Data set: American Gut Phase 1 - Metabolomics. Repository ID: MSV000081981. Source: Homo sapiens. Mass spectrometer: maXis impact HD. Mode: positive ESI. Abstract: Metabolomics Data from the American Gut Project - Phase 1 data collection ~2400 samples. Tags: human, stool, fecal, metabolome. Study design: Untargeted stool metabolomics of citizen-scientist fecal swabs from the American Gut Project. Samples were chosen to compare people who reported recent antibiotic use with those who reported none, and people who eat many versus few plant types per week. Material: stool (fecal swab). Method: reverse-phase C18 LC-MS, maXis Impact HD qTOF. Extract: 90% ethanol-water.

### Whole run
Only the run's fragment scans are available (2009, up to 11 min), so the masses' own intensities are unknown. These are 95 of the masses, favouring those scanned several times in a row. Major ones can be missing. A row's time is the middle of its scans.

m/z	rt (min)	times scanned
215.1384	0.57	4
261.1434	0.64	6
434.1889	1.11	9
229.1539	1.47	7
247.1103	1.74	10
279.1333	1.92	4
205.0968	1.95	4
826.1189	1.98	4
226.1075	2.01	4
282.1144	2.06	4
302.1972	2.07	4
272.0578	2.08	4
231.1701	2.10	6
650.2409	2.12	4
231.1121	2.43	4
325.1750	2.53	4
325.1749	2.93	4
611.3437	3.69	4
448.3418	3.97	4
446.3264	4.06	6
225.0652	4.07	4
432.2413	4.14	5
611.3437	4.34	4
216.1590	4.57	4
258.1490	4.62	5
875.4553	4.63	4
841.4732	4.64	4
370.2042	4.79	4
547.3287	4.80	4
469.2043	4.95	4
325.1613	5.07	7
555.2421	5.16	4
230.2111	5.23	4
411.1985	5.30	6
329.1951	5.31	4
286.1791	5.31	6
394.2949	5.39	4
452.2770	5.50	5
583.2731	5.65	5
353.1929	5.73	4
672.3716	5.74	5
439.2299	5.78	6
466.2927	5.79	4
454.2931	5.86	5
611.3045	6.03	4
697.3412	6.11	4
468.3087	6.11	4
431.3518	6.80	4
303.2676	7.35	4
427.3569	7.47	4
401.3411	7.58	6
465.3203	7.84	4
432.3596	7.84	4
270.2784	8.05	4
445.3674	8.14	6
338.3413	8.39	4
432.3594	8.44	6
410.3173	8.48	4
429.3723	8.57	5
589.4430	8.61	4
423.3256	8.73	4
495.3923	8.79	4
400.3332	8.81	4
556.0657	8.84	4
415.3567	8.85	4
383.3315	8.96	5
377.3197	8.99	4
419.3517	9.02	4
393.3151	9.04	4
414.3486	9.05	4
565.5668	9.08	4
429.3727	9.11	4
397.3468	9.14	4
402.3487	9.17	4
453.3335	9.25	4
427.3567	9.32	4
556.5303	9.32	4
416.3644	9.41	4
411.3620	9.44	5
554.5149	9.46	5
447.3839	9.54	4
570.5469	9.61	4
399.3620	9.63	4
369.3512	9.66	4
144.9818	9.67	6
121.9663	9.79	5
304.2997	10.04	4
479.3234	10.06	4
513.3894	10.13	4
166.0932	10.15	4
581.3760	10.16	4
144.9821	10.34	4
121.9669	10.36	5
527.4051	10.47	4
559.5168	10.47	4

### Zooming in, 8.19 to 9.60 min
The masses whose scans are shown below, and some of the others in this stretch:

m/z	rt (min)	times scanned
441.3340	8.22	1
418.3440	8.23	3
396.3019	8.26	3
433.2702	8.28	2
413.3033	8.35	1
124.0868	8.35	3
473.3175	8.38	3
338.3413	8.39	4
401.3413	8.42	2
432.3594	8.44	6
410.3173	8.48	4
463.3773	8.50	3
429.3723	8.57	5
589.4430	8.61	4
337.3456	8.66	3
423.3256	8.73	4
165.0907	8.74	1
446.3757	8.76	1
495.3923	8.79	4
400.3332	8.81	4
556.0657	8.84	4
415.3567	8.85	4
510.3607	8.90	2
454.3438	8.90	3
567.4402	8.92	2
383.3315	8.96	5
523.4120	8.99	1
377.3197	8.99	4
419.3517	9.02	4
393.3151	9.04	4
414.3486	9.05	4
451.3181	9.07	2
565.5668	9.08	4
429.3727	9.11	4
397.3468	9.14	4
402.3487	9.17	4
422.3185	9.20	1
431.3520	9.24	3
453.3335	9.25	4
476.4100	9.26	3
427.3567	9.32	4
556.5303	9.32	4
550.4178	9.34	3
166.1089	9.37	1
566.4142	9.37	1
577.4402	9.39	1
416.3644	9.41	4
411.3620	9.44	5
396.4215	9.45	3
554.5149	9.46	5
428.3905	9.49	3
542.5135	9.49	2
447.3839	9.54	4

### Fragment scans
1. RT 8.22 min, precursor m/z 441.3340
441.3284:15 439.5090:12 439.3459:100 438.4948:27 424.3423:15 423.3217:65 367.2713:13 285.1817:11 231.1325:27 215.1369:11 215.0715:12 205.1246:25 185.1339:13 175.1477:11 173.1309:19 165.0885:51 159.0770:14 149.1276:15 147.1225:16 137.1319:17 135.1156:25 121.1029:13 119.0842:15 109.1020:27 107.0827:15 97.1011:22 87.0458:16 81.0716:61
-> Tentative composition C29H45O3+. This scan alone may not settle the call. Much of the strong signal is not assigned to this ion.

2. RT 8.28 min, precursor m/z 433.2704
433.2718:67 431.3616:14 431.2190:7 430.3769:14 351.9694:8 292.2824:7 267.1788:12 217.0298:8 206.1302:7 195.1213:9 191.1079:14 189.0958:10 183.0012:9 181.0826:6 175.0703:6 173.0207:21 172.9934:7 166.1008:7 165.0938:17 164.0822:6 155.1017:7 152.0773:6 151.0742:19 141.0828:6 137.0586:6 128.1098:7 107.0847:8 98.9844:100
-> Tentative composition C22H42O6P+. Estimated probability 0.81.
Assigned peaks: 433.2718 = C22H42O6P+ (precursor); 173.0207 = C3H10O6P+; 107.0847 = C8H11+; 98.9844 = H4O4P+

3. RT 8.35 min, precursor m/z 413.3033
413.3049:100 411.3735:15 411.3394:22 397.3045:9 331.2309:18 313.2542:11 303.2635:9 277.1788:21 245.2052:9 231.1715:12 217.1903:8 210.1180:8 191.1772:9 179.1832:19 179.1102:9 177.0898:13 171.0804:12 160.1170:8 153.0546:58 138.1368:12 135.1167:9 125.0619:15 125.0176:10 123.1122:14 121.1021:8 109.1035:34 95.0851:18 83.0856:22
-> Tentative composition C27H41O3+.

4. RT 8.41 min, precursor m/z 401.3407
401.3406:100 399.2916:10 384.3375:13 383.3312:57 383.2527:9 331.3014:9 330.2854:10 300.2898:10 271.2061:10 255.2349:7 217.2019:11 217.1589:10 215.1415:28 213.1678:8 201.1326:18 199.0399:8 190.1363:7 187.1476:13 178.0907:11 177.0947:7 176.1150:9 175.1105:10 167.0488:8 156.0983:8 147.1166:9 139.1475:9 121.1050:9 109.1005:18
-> C27H45O2+; most likely C27H44O2 as [M+H]+. No structure assigned.

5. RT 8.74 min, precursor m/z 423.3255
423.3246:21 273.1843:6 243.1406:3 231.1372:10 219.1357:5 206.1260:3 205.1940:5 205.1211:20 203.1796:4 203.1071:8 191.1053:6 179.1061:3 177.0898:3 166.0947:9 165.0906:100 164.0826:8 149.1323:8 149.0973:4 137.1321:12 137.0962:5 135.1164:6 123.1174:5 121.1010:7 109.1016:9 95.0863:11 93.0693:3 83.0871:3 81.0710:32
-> The ion is C29H43O2+. Estimated probability 1.00.
Assigned peaks: 423.3246 = C29H43O2+ (precursor); 273.1843 = C18H25O2+; 231.1372 = C15H19O2+; 203.1071 = C13H15O2+; 165.0906 = C10H13O2+; 149.1323 = C11H17+; 137.1321 = C10H17+; 137.0962 = C9H13O+; 135.1164 = C10H15+; 123.1174 = C9H15+; 121.1010 = C9H13+; 109.1016 = C8H13+; 95.0863 = C7H11+

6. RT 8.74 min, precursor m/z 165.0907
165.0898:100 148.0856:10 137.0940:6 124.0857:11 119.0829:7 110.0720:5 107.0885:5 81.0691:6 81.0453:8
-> Tentative composition C10H13O2+.

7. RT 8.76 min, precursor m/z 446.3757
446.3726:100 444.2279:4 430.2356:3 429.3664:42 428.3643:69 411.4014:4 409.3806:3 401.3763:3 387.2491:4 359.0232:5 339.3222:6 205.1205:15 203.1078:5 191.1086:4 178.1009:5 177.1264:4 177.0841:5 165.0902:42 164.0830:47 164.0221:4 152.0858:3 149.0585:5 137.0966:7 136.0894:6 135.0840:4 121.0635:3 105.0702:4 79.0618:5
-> Fragments with one fitting formula: 137.0966 C9H13O+, 105.0702 C8H9+. No confident formula. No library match.

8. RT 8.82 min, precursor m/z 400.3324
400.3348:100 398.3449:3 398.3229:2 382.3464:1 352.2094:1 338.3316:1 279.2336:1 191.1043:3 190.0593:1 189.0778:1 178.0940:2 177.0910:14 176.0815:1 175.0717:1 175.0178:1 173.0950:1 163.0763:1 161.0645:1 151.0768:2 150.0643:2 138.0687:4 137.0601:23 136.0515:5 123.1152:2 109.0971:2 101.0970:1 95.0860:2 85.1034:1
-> Fragments with one fitting formula: 137.0601 C8H9O2+, 95.0860 C7H11+. No confident formula. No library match.

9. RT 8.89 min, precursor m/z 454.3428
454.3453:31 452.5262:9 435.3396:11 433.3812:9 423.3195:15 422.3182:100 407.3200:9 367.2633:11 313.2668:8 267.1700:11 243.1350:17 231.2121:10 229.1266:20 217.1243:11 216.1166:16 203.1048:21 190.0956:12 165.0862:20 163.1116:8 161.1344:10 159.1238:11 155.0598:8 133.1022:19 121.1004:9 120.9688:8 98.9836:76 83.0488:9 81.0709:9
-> Precursor loses CH4O to 422.3182. Fragments with one fitting formula: 163.1116 C11H15O+, 159.1238 C6H15N4O+, 83.0488 C5H7O+. No confident formula. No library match.

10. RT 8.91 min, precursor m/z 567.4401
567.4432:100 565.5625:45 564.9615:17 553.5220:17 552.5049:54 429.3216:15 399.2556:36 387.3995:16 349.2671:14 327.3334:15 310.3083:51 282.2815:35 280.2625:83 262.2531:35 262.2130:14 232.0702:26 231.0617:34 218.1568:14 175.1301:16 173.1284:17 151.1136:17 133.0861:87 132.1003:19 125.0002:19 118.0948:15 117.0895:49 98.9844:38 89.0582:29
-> Fragments with one fitting formula: 173.1284 C8H17N2O2+, 133.0861 C6H13O3+. No confident formula. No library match.

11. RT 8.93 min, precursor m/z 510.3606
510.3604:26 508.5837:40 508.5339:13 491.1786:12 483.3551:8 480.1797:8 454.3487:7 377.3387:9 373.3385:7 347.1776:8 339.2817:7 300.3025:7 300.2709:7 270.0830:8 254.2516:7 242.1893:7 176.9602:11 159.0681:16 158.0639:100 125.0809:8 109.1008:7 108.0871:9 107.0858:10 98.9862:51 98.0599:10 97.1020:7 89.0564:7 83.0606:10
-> Tentative composition C29H52NO4S+.

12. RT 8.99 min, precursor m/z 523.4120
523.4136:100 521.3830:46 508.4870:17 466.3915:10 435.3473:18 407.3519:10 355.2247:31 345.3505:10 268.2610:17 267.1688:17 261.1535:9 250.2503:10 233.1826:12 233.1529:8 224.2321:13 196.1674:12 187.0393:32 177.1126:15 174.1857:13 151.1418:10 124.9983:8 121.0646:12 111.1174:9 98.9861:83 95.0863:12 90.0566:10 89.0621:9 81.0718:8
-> Fragments with one fitting formula: 174.1857 C10H24NO+, 121.0646 C8H9O+, 111.1174 C8H15+. No confident formula. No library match.

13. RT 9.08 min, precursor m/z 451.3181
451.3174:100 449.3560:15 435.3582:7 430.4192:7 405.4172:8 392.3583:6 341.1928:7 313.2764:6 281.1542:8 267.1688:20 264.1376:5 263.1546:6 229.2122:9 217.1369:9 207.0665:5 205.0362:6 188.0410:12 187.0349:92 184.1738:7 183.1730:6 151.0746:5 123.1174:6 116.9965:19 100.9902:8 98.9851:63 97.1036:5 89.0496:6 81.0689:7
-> Tentative composition C28H44NaO3+. Another ion of the same compound would help confirm this.

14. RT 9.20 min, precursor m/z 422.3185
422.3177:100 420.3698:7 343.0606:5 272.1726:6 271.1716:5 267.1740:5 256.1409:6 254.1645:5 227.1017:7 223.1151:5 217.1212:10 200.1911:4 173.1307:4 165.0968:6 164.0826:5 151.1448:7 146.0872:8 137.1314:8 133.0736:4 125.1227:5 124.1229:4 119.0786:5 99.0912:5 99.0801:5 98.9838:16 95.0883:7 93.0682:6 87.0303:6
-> Fragments with one fitting formula: 99.0912 C5H11N2+. No confident formula. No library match.

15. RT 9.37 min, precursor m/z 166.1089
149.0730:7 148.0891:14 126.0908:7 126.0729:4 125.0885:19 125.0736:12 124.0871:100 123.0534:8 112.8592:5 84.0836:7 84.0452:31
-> Tentative composition C7H12N5+. This scan alone may not settle the call. Estimated probability 0.69.
Assigned peaks: 124.0871 = C6H10N3+ loss of CH2N2
Candidates for C7H11N5 [M+H]+, with the chance of each: 2-(4,6-dimethylpyrimidin-2-yl)guanidine, Cc1cc(C)nc(N=C(N)N)n1, p=0.13; 2-(2,6-dimethylpyrimidin-4-yl)guanidine, Cc1cc(N=C(N)N)nc(C)n1, p=0.05; something else, p=0.82

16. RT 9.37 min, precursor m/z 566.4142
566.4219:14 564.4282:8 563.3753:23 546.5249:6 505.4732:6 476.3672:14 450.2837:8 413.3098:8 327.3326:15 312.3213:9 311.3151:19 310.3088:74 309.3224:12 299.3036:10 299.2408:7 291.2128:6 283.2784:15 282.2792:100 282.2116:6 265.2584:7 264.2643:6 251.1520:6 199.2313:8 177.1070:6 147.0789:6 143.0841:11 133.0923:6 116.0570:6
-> Tentative composition C34H57NNaO4+. Another ion of the same compound would help confirm this.

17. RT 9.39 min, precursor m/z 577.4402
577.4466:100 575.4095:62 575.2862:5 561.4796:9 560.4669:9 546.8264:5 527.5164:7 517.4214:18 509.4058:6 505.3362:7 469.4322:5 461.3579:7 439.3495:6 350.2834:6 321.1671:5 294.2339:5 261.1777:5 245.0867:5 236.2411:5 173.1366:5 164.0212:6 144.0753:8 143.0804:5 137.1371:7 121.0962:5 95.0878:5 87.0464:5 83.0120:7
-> Precursor loses C2H4O2 to 517.4214. No confident formula. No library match.

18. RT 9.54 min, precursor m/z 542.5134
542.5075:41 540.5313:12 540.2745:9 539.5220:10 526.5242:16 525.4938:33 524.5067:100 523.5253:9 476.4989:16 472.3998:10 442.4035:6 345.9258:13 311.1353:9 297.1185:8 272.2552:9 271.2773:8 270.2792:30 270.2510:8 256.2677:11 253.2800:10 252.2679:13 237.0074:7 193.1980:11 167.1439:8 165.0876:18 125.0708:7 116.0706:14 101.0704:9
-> The ion is C33H68NO4+.

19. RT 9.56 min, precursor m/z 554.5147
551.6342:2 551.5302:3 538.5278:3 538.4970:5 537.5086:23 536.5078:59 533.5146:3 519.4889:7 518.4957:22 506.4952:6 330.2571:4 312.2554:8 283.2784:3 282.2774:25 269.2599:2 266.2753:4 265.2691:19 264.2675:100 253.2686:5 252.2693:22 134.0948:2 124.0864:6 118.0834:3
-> The ion is C34H68NO4+. This scan alone may not settle the call.

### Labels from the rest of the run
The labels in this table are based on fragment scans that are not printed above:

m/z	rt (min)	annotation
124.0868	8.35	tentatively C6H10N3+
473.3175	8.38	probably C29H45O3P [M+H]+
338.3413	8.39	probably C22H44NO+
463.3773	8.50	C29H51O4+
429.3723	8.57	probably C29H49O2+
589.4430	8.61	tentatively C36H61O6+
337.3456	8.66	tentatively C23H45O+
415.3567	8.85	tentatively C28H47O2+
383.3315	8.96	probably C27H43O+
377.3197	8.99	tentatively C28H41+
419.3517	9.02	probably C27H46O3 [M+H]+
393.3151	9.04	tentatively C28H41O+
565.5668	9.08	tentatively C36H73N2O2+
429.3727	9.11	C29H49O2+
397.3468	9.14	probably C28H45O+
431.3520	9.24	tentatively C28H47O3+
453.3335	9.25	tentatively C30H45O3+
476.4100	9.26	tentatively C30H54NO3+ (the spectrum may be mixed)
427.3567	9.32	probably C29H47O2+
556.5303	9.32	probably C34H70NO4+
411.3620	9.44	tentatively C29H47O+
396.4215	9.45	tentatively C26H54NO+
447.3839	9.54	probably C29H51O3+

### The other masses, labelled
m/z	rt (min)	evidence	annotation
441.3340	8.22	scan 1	tentatively C29H45O3+ (the spectrum may be mixed)
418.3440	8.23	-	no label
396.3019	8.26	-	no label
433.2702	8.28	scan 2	tentatively C22H42O6P+
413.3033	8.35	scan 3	tentatively C27H41O3+
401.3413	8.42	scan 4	probably C27H44O2 [M+H]+
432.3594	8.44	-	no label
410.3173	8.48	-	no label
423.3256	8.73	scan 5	C29H43O2+
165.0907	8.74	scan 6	tentatively C10H13O2+
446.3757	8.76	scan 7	no label
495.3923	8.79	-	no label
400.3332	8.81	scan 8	no label
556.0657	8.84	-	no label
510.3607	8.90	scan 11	tentatively C29H52NO4S+
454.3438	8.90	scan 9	no label
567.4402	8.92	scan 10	no label
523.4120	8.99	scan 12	no label
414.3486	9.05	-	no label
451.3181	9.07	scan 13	tentatively C28H44NaO3+
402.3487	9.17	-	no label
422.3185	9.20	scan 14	no label
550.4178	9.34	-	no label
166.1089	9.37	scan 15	tentatively C7H12N5+
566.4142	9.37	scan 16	tentatively C34H57NNaO4+
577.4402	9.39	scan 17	no label
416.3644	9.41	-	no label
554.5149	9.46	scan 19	probably C34H68NO4+
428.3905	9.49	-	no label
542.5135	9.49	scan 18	probably C33H68NO4+